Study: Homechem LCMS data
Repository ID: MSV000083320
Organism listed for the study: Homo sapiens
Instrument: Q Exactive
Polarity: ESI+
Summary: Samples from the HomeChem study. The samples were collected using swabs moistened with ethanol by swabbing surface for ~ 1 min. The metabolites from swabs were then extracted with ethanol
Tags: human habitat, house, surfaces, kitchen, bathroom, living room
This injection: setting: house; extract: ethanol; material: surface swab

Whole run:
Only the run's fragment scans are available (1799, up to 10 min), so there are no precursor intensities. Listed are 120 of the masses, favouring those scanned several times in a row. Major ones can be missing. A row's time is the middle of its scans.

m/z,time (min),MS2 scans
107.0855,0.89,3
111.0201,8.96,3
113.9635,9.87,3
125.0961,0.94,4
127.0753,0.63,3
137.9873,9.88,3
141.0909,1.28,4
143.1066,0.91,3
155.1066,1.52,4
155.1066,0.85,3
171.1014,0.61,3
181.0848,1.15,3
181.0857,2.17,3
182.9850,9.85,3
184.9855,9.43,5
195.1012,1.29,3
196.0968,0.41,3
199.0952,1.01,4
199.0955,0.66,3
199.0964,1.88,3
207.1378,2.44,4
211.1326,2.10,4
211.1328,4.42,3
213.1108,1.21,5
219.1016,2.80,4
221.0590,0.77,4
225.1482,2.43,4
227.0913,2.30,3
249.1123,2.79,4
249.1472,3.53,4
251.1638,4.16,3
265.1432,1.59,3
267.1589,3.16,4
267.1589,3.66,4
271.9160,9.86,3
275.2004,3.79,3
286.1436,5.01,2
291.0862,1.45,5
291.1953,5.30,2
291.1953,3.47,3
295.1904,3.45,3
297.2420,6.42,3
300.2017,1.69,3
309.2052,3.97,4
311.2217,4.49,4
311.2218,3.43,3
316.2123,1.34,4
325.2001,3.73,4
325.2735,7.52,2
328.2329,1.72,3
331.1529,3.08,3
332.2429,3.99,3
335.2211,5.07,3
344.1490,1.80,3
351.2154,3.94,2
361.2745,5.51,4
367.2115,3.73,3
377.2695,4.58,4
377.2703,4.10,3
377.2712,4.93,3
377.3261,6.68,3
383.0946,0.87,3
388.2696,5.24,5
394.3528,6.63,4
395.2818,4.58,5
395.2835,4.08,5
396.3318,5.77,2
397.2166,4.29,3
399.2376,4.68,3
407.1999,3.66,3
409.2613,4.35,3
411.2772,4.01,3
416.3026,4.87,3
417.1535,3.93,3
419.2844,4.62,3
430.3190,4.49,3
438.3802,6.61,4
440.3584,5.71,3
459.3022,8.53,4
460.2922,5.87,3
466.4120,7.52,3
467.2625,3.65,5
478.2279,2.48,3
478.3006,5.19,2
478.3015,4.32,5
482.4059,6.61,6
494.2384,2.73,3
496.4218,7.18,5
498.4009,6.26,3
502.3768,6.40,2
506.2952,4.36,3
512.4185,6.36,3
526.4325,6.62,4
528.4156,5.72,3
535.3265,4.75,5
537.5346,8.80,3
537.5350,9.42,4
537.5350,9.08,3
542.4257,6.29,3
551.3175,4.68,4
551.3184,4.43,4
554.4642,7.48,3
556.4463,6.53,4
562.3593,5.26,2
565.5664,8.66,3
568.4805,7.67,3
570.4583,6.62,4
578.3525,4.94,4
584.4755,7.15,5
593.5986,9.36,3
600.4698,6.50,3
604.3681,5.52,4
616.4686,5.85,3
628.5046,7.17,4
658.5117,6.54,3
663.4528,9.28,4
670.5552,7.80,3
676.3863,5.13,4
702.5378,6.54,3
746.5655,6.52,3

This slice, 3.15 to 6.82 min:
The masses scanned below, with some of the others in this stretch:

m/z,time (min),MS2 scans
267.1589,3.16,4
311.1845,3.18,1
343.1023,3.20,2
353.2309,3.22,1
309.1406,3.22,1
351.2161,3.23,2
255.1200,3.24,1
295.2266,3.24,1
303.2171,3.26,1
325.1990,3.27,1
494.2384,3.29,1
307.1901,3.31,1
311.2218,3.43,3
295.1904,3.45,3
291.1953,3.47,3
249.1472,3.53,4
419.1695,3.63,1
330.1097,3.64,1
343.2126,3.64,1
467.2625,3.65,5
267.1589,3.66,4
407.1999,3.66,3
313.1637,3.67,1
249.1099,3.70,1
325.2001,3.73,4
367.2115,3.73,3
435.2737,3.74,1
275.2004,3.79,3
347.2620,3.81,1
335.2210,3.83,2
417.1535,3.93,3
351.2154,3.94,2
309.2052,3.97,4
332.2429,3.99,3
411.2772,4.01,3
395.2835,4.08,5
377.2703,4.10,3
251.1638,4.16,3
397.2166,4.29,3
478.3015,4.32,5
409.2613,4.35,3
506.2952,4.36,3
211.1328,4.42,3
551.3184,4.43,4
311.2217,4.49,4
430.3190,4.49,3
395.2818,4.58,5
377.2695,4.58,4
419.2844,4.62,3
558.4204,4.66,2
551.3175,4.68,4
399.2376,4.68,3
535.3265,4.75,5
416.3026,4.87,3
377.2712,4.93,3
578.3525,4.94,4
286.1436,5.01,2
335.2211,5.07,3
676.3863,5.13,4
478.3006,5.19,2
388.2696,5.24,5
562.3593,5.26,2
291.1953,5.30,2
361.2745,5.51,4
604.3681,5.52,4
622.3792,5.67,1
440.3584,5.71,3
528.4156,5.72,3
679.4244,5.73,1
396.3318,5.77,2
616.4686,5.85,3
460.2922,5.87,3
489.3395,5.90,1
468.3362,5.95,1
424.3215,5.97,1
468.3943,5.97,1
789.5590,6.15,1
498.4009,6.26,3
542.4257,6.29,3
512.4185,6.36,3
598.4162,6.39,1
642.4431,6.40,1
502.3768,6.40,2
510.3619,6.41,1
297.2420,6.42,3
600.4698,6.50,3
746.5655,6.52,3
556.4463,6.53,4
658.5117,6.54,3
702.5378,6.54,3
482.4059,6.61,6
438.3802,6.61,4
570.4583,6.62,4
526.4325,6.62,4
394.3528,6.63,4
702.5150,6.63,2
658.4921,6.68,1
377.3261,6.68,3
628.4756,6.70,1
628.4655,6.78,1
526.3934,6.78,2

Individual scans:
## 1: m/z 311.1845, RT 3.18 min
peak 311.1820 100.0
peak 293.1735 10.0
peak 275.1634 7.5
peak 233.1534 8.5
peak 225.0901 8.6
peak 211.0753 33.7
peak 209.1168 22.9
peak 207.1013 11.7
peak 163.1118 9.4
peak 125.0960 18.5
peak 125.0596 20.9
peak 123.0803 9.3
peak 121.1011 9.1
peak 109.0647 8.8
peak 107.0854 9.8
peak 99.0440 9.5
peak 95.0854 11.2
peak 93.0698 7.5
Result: Probably not a sample metabolite as such: calcium adduct ion, CaC11H31N2O5+.

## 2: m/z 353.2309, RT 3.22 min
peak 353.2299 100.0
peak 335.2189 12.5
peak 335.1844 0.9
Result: Best ion formula, uncertain: C18H34NaO5+. A better scan would help confirm this.
Peak formulas, by exact mass: m/z 353.2299 C18H34NaO5+ (precursor); m/z 335.2189 C18H32NaO4+ (H2O lost)

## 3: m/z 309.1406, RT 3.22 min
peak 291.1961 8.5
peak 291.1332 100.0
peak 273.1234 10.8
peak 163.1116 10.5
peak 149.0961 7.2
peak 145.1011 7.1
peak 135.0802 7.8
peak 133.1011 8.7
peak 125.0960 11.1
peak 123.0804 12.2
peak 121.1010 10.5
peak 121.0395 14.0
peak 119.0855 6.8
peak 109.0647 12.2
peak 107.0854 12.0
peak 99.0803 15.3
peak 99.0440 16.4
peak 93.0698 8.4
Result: Fragments with one fitting formula: 149.0961 C10H13O+, 145.1011 C11H13+, 125.0960 C8H13O+, 123.0804 C8H11O+, 121.1010 C9H13+, 119.0855 C9H11+, 109.0647 C7H9O+, 107.0854 C8H11+, 99.0803 C6H11O+, 99.0440 C5H7O2+, 93.0698 C7H9+.

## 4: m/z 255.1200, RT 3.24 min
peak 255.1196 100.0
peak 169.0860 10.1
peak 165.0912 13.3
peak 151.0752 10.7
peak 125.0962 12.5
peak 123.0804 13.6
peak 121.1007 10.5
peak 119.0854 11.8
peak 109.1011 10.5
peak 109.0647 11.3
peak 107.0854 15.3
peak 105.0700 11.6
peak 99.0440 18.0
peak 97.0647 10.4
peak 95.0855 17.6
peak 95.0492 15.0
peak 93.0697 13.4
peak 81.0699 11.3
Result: Best ion formula, uncertain: C11H20NaO5+. Another ion of the same compound would help confirm this.
Peak formulas, by exact mass: m/z 255.1196 C11H20NaO5+ (precursor); m/z 169.0860 C9H13O3+; m/z 165.0912 C10H13O2+; m/z 151.0752 C9H11O2+; m/z 125.0962 C8H13O+; m/z 123.0804 C8H11O+; m/z 121.1007 C9H13+; m/z 119.0854 C9H11+; m/z 109.1011 C8H13+; m/z 109.0647 C7H9O+; m/z 107.0854 C8H11+; m/z 105.0700 C8H9+; m/z 99.0440 C5H7O2+; m/z 97.0647 C6H9O+; m/z 95.0855 C7H11+; m/z 95.0492 C6H7O+; m/z 93.0697 C7H9+; m/z 81.0699 C6H9+

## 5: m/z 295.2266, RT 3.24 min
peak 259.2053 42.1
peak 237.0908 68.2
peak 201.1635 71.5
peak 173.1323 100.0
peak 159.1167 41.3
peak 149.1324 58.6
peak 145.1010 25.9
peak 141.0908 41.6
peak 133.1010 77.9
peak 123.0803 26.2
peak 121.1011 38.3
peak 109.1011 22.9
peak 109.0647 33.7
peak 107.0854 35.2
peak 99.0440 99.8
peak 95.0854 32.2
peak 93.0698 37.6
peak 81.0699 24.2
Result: C18H31O3+; most likely C18H30O3 as [M+H]+. No structure assigned.
Peak formulas, by exact mass: m/z 259.2053 C18H27O+ (2 H2O lost); m/z 201.1635 C15H21+; m/z 159.1167 C12H15+; m/z 149.1324 C11H17+; m/z 145.1010 C11H13+; m/z 141.0908 C8H13O2+; m/z 133.1010 C10H13+; m/z 123.0803 C8H11O+; m/z 121.1011 C9H13+; m/z 109.1011 C8H13+; m/z 109.0647 C7H9O+; m/z 107.0854 C8H11+; m/z 99.0440 C5H7O2+; m/z 95.0854 C7H11+; m/z 93.0698 C7H9+; m/z 81.0699 C6H9+

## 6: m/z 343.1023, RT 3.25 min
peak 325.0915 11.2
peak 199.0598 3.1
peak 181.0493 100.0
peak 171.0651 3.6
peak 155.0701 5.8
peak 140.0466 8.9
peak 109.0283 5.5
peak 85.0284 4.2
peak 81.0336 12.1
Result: [M+H-H2O]+ of C15H20O10; a weak lead is COc1cc(C(=O)OCC2OC(O)C(O)C(O)C2O)cc(OC)c1O or something close to it.
Peak formulas, by exact mass: m/z 325.0915 C15H17O8+ (H2O lost); m/z 181.0493 C9H9O4+; m/z 155.0701 C8H11O3+; m/z 109.0283 C6H5O2+; m/z 85.0284 C4H5O2+; m/z 81.0336 C5H5O+

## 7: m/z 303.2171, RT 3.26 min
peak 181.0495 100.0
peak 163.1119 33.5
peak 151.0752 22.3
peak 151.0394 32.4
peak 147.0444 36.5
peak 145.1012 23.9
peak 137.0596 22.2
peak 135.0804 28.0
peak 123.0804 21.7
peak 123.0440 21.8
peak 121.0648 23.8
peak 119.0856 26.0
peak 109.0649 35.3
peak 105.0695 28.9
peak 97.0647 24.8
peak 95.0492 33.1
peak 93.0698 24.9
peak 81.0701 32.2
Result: C16H31O5+; most likely C16H30O5 as [M+H]+. No structure assigned. A better scan would help confirm this.
Peak formulas, by exact mass: m/z 163.1119 C11H15O+; m/z 151.0752 C9H11O2+; m/z 145.1012 C11H13+; m/z 137.0596 C8H9O2+; m/z 123.0804 C8H11O+; m/z 123.0440 C7H7O2+; m/z 121.0648 C8H9O+; m/z 119.0856 C9H11+; m/z 109.0649 C7H9O+; m/z 105.0695 C8H9+; m/z 97.0647 C6H9O+; m/z 95.0492 C6H7O+; m/z 93.0698 C7H9+; m/z 81.0701 C6H9+

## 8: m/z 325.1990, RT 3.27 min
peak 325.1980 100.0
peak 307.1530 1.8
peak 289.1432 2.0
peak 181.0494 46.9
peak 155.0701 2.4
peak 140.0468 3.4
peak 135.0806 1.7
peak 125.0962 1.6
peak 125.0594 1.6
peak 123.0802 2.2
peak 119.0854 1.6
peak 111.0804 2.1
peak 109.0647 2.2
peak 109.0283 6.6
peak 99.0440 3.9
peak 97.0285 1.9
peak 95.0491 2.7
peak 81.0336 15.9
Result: Comes out with scan 7, and the two masses fit one molecule, C16H30O5, as [M+H]+ there and [M+Na]+ here. So this ion is probably C16H30NaO5+.

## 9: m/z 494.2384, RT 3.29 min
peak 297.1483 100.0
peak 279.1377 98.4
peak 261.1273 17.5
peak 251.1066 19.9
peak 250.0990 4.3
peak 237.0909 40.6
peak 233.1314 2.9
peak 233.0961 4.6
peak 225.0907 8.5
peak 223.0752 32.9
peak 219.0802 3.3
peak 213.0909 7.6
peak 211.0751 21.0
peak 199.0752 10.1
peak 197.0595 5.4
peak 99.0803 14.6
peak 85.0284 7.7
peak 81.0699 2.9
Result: [M+NH4]+ of C25H32O9; a weak lead is OCC1OC(OC2CCc3ccc(O)c(c3)-c3cc(ccc3O)CCC(O)C2)C(O)C(O)C1O or something close to it.
Candidates for C25H32O9 [M+NH4]+, with the chance of each: 0.26 OCC1OC(OC2CCc3ccc(O)c(c3)-c3cc(ccc3O)CCC(O)C2)C(O)C(O)C1O; 0.74 not listed
Peak formulas, by exact mass: m/z 297.1483 C19H21O3+; m/z 261.1273 C19H17O+; m/z 251.1066 C17H15O2+; m/z 237.0909 C16H13O2+; m/z 233.0961 C17H13O+; m/z 225.0907 C15H13O2+; m/z 223.0752 C15H11O2+; m/z 213.0909 C14H13O2+; m/z 211.0751 C14H11O2+; m/z 199.0752 C13H11O2+; m/z 197.0595 C13H9O2+; m/z 99.0803 C6H11O+; m/z 85.0284 C4H5O2+

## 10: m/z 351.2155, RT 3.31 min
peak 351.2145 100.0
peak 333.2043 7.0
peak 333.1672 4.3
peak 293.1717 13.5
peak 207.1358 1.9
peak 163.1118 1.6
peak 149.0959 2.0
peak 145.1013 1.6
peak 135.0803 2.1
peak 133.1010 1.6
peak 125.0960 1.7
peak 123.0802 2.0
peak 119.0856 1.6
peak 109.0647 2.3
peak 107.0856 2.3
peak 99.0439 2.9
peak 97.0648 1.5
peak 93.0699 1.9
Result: C18H32NaO5+; most likely C18H32O5 as [M+Na]+. No structure assigned. A better scan would help confirm this.
Candidates for C18H32O5 [M+Na]+, with the chance of each: 0.10 12-(5-ethyloxolan-2-yl)-7,12-dihydroxydodec-9-enoic acid, CCC1CCC(C(O)CC=CCC(O)CCCCCC(=O)O)O1; 0.03 CCC(O)C1CC(O)C(CC=CCCCCCCCC(=O)O)O1; 0.87 not listed
Peak formulas, by exact mass: m/z 351.2145 C18H32NaO5+ (precursor); m/z 333.2043 C18H30NaO4+ (H2O lost); m/z 293.1717 C15H26NaO4+ (C3H6O lost); m/z 207.1358 C11H20NaO2+; m/z 163.1118 C11H15O+; m/z 149.0959 C10H13O+; m/z 145.1013 C11H13+; m/z 133.1010 C10H13+; m/z 125.0960 C8H13O+; m/z 123.0802 C8H11O+; m/z 119.0856 C9H11+; m/z 109.0647 C7H9O+; m/z 107.0856 C8H11+; m/z 99.0439 C5H7O2+; m/z 97.0648 C6H9O+; m/z 93.0699 C7H9+

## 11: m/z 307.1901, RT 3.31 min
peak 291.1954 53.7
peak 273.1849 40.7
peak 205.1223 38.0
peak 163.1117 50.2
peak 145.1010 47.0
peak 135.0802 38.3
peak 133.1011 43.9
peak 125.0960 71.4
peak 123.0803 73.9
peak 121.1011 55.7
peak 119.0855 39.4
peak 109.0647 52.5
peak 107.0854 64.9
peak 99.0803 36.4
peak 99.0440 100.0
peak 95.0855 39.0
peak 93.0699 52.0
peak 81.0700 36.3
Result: Best ion formula, uncertain: C18H27O4+.
Peak formulas, by exact mass: m/z 205.1223 C13H17O2+; m/z 163.1117 C11H15O+; m/z 145.1010 C11H13+; m/z 133.1011 C10H13+; m/z 125.0960 C8H13O+; m/z 123.0803 C8H11O+; m/z 121.1011 C9H13+; m/z 119.0855 C9H11+; m/z 109.0647 C7H9O+; m/z 107.0854 C8H11+; m/z 99.0803 C6H11O+; m/z 99.0440 C5H7O2+; m/z 95.0855 C7H11+; m/z 93.0699 C7H9+; m/z 81.0700 C6H9+

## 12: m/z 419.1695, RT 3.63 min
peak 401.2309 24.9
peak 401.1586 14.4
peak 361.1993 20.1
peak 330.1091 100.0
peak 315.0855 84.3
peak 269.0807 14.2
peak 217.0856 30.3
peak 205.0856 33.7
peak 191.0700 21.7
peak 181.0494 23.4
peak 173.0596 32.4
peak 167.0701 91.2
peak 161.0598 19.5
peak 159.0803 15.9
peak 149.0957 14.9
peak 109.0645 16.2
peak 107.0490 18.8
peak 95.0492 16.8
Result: [M+H]+ of C22H26O8; best candidate, uncertain: syringaresinol, COc1cc(C2OCC3C(c4cc(OC)c(O)c(OC)c4)OCC23)cc(OC)c1O.
Candidates for C22H26O8 [M+H]+, with the chance of each: 0.55 syringaresinol, COc1cc(C2OCC3C(c4cc(OC)c(O)c(OC)c4)OCC23)cc(OC)c1O; 0.45 not listed
Peak formulas, by exact mass: m/z 401.1586 C22H25O7+ (H2O lost); m/z 330.1091 C18H18O6+•; m/z 315.0855 C17H15O6+; m/z 269.0807 C16H13O4+; m/z 217.0856 C13H13O3+; m/z 205.0856 C12H13O3+; m/z 191.0700 C11H11O3+; m/z 181.0494 C9H9O4+; m/z 173.0596 C11H9O2+; m/z 167.0701 C9H11O3+; m/z 161.0598 C10H9O2+; m/z 159.0803 C11H11O+; m/z 149.0957 C10H13O+; m/z 109.0645 C7H9O+; m/z 107.0490 C7H7O+; m/z 95.0492 C6H7O+

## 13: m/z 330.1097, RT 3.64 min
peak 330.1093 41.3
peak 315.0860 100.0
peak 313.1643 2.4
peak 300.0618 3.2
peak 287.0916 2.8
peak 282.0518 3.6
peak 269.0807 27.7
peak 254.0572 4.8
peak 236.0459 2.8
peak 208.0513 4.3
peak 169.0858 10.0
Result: Reads as metal adduct ion.

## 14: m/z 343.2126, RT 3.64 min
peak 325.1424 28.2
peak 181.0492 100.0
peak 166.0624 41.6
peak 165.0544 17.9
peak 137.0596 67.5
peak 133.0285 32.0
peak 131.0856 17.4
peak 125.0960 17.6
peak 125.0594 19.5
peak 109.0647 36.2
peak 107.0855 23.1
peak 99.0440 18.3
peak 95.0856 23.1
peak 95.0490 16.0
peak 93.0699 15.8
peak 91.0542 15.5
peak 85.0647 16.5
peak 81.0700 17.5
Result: Best ion formula, uncertain: C18H31O6+. Another ion of the same compound would help confirm this.
Peak formulas, by exact mass: m/z 181.0492 C9H9O4+; m/z 166.0624 C9H10O3+•; m/z 165.0544 C9H9O3+; m/z 137.0596 C8H9O2+; m/z 133.0285 C8H5O2+; m/z 131.0856 C10H11+; m/z 125.0960 C8H13O+; m/z 125.0594 C7H9O2+; m/z 109.0647 C7H9O+; m/z 107.0855 C8H11+; m/z 99.0440 C5H7O2+; m/z 95.0856 C7H11+; m/z 95.0490 C6H7O+; m/z 93.0699 C7H9+; m/z 91.0542 C7H7+; m/z 85.0647 C5H9O+; m/z 81.0700 C6H9+

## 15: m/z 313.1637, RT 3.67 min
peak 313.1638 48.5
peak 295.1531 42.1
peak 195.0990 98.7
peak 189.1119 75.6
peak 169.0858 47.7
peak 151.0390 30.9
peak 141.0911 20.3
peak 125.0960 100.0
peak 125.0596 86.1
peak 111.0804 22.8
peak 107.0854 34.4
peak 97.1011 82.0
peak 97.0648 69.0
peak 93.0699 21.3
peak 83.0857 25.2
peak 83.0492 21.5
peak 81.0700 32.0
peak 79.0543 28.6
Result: C16H25O6+; most likely C16H24O6 as [M+H]+. No structure assigned.
Peak formulas, by exact mass: m/z 313.1638 C16H25O6+ (precursor); m/z 295.1531 C16H23O5+ (H2O lost); m/z 189.1119 C9H17O4+; m/z 169.0858 C9H13O3+; m/z 151.0390 C8H7O3+; m/z 141.0911 C8H13O2+; m/z 125.0960 C8H13O+; m/z 125.0596 C7H9O2+; m/z 111.0804 C7H11O+; m/z 107.0854 C8H11+; m/z 97.1011 C7H13+; m/z 97.0648 C6H9O+; m/z 93.0699 C7H9+; m/z 83.0857 C6H11+; m/z 83.0492 C5H7O+; m/z 81.0700 C6H9+; m/z 79.0543 C6H7+

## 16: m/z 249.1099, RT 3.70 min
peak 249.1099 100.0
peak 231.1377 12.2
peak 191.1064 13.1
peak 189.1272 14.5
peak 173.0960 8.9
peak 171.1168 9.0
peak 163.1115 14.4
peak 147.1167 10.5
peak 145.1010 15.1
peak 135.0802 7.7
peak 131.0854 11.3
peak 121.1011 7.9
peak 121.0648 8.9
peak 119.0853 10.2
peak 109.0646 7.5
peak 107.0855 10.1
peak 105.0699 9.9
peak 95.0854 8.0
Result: C12H18NaO4+; most likely C12H18O4 as [M+Na]+. No structure assigned. Another ion of the same compound would help confirm this.
Peak formulas, by exact mass: m/z 249.1099 C12H18NaO4+ (precursor); m/z 191.1064 C12H15O2+; m/z 173.0960 C12H13O+; m/z 163.1115 C11H15O+ (CH3NaO3 lost); m/z 147.1167 C11H15+; m/z 145.1010 C11H13+; m/z 131.0854 C10H11+; m/z 121.1011 C9H13+; m/z 121.0648 C8H9O+; m/z 119.0853 C9H11+; m/z 109.0646 C7H9O+; m/z 107.0855 C8H11+; m/z 105.0699 C8H9+; m/z 95.0854 C7H11+

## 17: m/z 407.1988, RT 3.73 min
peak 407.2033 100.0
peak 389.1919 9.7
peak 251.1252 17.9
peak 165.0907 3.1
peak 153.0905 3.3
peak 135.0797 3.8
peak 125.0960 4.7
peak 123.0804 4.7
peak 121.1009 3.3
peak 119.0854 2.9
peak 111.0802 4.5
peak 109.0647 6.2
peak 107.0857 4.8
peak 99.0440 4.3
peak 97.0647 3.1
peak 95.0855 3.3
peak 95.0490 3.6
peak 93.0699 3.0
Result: Fragments with one fitting formula: 125.0960 C8H13O+, 123.0804 C8H11O+, 121.1009 C9H13+, 119.0854 C9H11+, 111.0802 C7H11O+, 109.0647 C7H9O+, 107.0857 C8H11+, 99.0440 C5H7O2+, 97.0647 C6H9O+, 95.0855 C7H11+, 95.0490 C6H7O+, 93.0699 C7H9+.

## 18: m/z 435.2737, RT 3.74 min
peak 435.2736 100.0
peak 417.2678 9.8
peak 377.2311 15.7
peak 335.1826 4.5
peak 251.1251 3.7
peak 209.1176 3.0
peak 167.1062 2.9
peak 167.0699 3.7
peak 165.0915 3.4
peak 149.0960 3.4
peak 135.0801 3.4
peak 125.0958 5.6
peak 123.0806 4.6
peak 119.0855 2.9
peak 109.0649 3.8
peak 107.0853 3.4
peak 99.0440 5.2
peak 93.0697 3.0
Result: Fragments with one fitting formula: 165.0915 C10H13O2+, 149.0960 C10H13O+, 125.0958 C8H13O+, 123.0806 C8H11O+, 119.0855 C9H11+, 109.0649 C7H9O+, 107.0853 C8H11+, 99.0440 C5H7O2+, 93.0697 C7H9+.

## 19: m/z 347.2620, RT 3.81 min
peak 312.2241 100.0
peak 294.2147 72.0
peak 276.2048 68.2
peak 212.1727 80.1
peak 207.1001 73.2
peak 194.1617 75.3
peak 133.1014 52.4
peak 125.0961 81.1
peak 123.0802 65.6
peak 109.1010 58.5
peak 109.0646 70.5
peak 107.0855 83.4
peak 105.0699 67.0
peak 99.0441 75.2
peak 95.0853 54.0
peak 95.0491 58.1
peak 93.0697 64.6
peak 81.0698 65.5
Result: C18H36NO5+; most likely C18H32O5 as [M+NH4]+. No structure assigned. What was isolated is the M+1 isotope of that ion.

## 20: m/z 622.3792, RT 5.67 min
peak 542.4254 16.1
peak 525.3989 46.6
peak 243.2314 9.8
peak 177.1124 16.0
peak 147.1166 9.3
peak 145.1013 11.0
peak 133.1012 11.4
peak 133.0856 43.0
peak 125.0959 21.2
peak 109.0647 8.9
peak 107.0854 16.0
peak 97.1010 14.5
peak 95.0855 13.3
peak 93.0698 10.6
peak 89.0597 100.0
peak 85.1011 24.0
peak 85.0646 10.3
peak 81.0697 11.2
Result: Best ion formula, uncertain: C30H56NO12+. A better scan would help confirm this.
Peak formulas, by exact mass: m/z 243.2314 C15H31O2+; m/z 177.1124 C8H17O4+; m/z 147.1166 C11H15+; m/z 145.1013 C11H13+; m/z 133.1012 C10H13+; m/z 133.0856 C6H13O3+; m/z 125.0959 C8H13O+; m/z 109.0647 C7H9O+; m/z 107.0854 C8H11+; m/z 97.1010 C7H13+; m/z 95.0855 C7H11+; m/z 93.0698 C7H9+; m/z 89.0597 C4H9O2+; m/z 85.1011 C6H13+; m/z 85.0646 C5H9O+; m/z 81.0697 C6H9+

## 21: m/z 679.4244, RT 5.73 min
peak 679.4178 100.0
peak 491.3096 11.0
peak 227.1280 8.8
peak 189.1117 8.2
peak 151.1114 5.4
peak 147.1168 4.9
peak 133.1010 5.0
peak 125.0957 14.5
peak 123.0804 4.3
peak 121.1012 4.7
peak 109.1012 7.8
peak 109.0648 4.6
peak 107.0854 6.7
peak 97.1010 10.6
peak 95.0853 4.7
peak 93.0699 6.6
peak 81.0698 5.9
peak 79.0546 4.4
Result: Fragments with one fitting formula: 151.1114 C10H15O+, 147.1168 C11H15+, 133.1010 C10H13+, 125.0957 C8H13O+, 123.0804 C8H11O+, 121.1012 C9H13+, 109.1012 C8H13+, 109.0648 C7H9O+, 107.0854 C8H11+, 97.1010 C7H13+, 95.0853 C7H11+, 93.0699 C7H9+, 81.0698 C6H9+, 79.0546 C6H7+.

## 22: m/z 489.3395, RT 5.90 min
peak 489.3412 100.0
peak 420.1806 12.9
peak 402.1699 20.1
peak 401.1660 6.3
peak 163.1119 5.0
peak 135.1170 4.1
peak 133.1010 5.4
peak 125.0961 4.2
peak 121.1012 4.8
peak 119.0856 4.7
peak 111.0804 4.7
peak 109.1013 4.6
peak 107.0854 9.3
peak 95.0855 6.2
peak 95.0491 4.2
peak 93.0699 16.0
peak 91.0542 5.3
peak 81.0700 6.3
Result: Composition C24H50NaO8+; not identified further. Likely class: Organooxygen compounds. Another ion of the same compound would help confirm this.
Peak formulas, by exact mass: m/z 489.3412 C24H50NaO8+ (precursor); m/z 163.1119 C11H15O+; m/z 135.1170 C10H15+; m/z 133.1010 C10H13+; m/z 125.0961 C8H13O+; m/z 121.1012 C9H13+; m/z 119.0856 C9H11+; m/z 111.0804 C7H11O+; m/z 109.1013 C8H13+; m/z 107.0854 C8H11+; m/z 95.0855 C7H11+; m/z 95.0491 C6H7O+; m/z 93.0699 C7H9+; m/z 91.0542 C7H7+; m/z 81.0700 C6H9+

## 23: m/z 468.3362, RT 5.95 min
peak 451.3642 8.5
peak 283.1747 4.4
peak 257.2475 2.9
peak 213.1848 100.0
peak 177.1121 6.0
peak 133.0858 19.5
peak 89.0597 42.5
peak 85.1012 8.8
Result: Fragments with one fitting formula: 133.0858 C6H13O3+, 89.0597 C4H9O2+, 85.1012 C6H13+. Candidate ion formulas, none certain: C23H50NO6S+ 0.15.

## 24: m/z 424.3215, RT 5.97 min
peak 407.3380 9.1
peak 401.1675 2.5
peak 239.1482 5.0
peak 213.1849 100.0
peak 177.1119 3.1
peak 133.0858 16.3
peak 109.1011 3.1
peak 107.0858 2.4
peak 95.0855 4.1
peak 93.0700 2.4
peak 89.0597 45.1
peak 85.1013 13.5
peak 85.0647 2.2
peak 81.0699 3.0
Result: Fragments with one fitting formula: 133.0858 C6H13O3+, 89.0597 C4H9O2+, 85.1013 C6H13+.

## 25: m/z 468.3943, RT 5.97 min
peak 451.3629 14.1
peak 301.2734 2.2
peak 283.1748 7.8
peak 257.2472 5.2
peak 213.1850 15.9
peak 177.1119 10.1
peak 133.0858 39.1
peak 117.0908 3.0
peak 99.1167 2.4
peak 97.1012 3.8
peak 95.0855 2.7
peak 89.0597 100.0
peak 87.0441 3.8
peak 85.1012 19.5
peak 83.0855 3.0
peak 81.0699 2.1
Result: Fragments with one fitting formula: 133.0858 C6H13O3+, 89.0597 C4H9O2+, 85.1012 C6H13+.

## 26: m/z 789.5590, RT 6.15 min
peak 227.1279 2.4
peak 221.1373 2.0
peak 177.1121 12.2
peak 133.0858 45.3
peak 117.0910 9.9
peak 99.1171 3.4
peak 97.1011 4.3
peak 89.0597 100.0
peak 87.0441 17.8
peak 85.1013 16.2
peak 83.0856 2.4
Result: [M+H]+ of C39H80O15; a weak lead is CCCCCCCCCCCOCCOCCOCCOCCOCCOCCOCCOCCOCCOCCOCCOCCOCCOCCO or something close to it. Likely class: Organooxygen compounds.
Candidates for C39H80O15 [M+H]+, with the chance of each: 0.34 CCCCCCCCCCCOCCOCCOCCOCCOCCOCCOCCOCCOCCOCCOCCOCCOCCOCCO; 0.66 not listed
Peak formulas, by exact mass: m/z 177.1121 C8H17O4+; m/z 133.0858 C6H13O3+; m/z 117.0910 C6H13O2+; m/z 97.1011 C7H13+; m/z 89.0597 C4H9O2+; m/z 87.0441 C4H7O2+; m/z 85.1013 C6H13+

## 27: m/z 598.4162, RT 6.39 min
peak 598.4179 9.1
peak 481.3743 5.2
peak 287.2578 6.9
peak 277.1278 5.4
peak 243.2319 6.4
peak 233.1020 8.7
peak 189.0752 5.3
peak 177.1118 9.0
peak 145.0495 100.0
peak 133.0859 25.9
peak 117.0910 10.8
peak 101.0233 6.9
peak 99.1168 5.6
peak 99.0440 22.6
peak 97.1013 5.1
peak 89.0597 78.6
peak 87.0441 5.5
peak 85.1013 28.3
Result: Fragments with one fitting formula: 145.0495 C6H9O4+, 133.0859 C6H13O3+, 117.0910 C6H13O2+, 101.0233 C4H5O3+, 99.1168 C7H15+, 99.0440 C5H7O2+, 97.1013 C7H13+, 89.0597 C4H9O2+, 87.0441 C4H7O2+, 85.1013 C6H13+.

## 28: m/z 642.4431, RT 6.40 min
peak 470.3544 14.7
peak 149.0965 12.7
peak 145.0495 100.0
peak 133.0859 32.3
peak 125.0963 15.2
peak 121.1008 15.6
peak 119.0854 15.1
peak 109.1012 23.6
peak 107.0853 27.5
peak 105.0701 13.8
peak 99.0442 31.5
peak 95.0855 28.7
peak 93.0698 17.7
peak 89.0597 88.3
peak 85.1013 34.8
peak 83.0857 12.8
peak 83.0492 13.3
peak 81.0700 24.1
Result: Fragments with one fitting formula: 149.0965 C10H13O+, 145.0495 C6H9O4+, 133.0859 C6H13O3+, 125.0963 C8H13O+, 121.1008 C9H13+, 119.0854 C9H11+, 109.1012 C8H13+, 107.0853 C8H11+, 105.0701 C8H9+, 99.0442 C5H7O2+, 95.0855 C7H11+, 93.0698 C7H9+, 89.0597 C4H9O2+, 85.1013 C6H13+, 83.0857 C6H11+, 83.0492 C5H7O+, 81.0700 C6H9+.

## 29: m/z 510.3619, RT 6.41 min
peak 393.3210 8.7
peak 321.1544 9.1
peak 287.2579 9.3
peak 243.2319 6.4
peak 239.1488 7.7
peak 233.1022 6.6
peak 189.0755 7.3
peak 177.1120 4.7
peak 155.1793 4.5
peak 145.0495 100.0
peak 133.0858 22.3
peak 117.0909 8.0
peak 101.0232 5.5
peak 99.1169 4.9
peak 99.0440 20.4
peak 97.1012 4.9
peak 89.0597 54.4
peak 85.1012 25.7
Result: Fragments with one fitting formula: 145.0495 C6H9O4+, 133.0858 C6H13O3+, 117.0909 C6H13O2+, 101.0232 C4H5O3+, 99.0440 C5H7O2+, 89.0597 C4H9O2+, 85.1012 C6H13+.

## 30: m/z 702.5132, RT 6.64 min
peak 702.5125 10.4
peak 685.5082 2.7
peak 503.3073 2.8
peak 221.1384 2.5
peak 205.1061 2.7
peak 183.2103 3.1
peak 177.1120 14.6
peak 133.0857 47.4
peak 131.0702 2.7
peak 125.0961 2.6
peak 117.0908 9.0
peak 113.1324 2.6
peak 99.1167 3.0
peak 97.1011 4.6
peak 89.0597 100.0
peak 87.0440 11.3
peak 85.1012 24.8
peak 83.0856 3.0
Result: Candidate ion formulas, none certain: C38H72NO10+ 0.50. Assuming C38H72NO10+: assigned ions: 117.0908 C6H13O2+, 97.1011 C7H13+, 87.0440 C4H7O2+, 85.1012 C6H13+.

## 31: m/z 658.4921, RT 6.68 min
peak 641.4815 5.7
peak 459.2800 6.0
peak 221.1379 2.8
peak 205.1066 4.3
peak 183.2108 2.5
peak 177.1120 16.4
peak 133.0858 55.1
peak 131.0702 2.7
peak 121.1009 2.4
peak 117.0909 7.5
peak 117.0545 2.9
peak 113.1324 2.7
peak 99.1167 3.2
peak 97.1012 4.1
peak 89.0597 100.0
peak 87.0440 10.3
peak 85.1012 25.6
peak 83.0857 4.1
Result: Fragments with one fitting formula: 133.0858 C6H13O3+, 117.0909 C6H13O2+, 89.0597 C4H9O2+, 87.0440 C4H7O2+, 85.1012 C6H13+.

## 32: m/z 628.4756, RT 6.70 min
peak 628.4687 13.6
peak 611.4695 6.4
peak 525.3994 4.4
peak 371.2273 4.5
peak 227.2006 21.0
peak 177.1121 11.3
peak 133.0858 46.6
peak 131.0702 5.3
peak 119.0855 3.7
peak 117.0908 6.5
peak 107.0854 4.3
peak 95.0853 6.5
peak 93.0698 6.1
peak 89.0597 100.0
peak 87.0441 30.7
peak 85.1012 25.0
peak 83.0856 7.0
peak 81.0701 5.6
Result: Fragments with one fitting formula: 133.0858 C6H13O3+, 131.0702 C6H11O3+, 117.0908 C6H13O2+, 95.0853 C7H11+, 93.0698 C7H9+, 89.0597 C4H9O2+, 87.0441 C4H7O2+, 85.1012 C6H13+, 83.0856 C6H11+, 81.0701 C6H9+.

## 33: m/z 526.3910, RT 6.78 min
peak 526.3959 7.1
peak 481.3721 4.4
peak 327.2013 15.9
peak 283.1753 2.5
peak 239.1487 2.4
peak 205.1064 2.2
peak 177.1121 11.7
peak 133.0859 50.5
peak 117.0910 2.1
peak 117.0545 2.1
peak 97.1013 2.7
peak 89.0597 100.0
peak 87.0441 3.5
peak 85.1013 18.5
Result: Fragments with one fitting formula: 133.0859 C6H13O3+, 89.0597 C4H9O2+, 85.1013 C6H13+.

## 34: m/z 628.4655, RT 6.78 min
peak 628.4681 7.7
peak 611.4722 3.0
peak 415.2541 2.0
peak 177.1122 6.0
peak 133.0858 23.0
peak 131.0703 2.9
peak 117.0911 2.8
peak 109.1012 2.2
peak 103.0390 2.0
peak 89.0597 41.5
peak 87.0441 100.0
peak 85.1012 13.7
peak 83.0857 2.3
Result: C31H66NO11+; most likely C31H62O11 as [M+NH4]+. No structure assigned. A better scan would help confirm this.
Peak formulas, by exact mass: m/z 628.4681 C31H66NO11+ (precursor); m/z 177.1122 C8H17O4+; m/z 133.0858 C6H13O3+; m/z 89.0597 C4H9O2+; m/z 87.0441 C4H7O2+; m/z 85.1012 C6H13+

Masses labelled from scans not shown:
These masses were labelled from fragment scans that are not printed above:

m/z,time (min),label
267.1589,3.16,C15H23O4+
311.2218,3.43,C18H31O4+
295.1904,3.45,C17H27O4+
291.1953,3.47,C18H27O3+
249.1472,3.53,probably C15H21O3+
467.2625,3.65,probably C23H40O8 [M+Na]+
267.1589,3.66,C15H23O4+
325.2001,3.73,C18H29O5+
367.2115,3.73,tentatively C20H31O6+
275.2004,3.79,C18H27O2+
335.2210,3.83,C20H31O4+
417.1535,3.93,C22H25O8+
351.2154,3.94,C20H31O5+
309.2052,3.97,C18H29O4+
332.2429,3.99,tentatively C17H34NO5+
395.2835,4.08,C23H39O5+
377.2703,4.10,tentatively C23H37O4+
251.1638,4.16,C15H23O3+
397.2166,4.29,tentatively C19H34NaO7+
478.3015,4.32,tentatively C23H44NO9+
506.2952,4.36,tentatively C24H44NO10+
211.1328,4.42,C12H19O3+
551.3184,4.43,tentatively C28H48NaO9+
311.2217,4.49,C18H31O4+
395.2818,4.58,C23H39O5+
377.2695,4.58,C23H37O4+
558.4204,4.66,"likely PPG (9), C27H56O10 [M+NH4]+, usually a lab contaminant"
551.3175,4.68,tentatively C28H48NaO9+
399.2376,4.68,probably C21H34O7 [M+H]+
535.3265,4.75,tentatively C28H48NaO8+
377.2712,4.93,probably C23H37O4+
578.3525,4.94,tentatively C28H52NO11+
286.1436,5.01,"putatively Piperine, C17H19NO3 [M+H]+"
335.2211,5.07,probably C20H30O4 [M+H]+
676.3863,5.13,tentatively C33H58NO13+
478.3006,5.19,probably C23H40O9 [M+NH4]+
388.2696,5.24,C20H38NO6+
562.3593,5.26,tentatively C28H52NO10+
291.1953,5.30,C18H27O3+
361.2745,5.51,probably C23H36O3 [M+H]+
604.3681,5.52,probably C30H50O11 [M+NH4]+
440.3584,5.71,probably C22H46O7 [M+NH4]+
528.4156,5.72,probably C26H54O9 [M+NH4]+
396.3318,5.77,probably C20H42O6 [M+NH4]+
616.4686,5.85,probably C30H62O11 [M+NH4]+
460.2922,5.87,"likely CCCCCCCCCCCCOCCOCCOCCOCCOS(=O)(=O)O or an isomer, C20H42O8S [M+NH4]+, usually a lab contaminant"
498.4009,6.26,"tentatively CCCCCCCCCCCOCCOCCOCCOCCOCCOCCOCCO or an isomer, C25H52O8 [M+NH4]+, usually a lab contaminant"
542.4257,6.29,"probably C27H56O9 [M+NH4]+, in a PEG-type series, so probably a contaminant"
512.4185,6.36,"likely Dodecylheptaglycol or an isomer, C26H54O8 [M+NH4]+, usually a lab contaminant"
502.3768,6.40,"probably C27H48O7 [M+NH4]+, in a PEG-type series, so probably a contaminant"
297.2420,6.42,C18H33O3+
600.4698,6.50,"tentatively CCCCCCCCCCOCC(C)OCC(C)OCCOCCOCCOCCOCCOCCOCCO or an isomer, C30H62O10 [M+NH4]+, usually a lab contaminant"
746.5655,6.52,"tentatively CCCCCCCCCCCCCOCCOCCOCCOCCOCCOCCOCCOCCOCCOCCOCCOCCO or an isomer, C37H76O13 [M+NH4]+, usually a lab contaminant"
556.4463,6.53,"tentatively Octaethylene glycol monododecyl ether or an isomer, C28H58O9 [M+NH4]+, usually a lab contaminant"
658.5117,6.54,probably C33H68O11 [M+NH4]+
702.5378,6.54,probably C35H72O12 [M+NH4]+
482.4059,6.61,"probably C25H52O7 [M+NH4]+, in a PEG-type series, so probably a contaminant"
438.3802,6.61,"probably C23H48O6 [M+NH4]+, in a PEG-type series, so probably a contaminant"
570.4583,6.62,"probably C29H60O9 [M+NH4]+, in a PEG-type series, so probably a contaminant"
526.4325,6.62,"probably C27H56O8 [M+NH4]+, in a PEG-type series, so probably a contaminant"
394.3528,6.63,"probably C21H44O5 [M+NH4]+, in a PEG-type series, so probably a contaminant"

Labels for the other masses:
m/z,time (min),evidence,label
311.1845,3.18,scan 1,probably a calcium adduct ion
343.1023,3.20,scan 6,"tentatively COc1cc(C(=O)OCC2OC(O)C(O)C(O)C2O)cc(OC)c1O or an isomer, C15H20O10 [M+H-H2O]+"
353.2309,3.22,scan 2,tentatively C18H34NaO5+
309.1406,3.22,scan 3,unknown
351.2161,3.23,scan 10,probably C18H32O5 [M+Na]+
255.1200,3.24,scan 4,tentatively C11H20NaO5+
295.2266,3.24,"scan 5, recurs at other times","probably C18H30O3 [M+H]+ (perhaps background, or a peak's tail)"
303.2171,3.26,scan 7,probably C16H30O5 [M+H]+
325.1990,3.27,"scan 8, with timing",probably [M+Na]+ of the molecule that gives 303.2171 (C16H30O5)
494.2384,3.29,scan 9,"tentatively OCC1OC(OC2CCc3ccc(O)c(c3)-c3cc(ccc3O)CCC(O)C2)C(O)C(O)C1O or an isomer, C25H32O9 [M+NH4]+"
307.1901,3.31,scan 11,tentatively C18H27O4+
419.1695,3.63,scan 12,"tentatively syringaresinol, C22H26O8 [M+H]+"
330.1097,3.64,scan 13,probably a metal adduct ion
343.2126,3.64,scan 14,tentatively C18H31O6+
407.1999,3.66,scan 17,unknown
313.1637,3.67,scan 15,probably C16H24O6 [M+H]+
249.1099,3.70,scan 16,probably C12H18O4 [M+Na]+
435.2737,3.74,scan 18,unknown
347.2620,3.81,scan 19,perhaps an isotope peak of C18H36NO5+
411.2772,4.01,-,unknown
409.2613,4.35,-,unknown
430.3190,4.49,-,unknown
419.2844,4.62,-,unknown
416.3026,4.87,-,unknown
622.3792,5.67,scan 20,tentatively C30H56NO12+
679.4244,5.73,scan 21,unknown
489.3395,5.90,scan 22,probably C24H50NaO8+
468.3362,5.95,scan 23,unknown
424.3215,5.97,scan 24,unknown
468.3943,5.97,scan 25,unknown
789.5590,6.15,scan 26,"tentatively CCCCCCCCCCCOCCOCCOCCOCCOCCOCCOCCOCCOCCOCCOCCOCCOCCOCCO or an isomer, C39H80O15 [M+H]+, usually a lab contaminant"
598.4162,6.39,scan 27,unknown
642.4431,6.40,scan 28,unknown
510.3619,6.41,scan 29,unknown
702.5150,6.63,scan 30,unknown
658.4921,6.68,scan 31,unknown
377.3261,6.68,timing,"probably [M+H]+ of the molecule that gives 394.3528 (C21H44O5), in a PEG-type series, so probably a contaminant"
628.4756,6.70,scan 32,unknown
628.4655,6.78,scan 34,probably C31H62O11 [M+NH4]+
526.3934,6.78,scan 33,unknown

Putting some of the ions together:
- At 3.26 min, 2 masses probably come from one molecule, C16H30O5: 303.2171 [M+H]+ and 325.1990 [M+Na]+.
- At 6.63 min, 2 masses probably come from one molecule, C21H44O5, in a PEG-type series, so probably a contaminant: 394.3528 [M+NH4]+ and 377.3261 [M+H]+.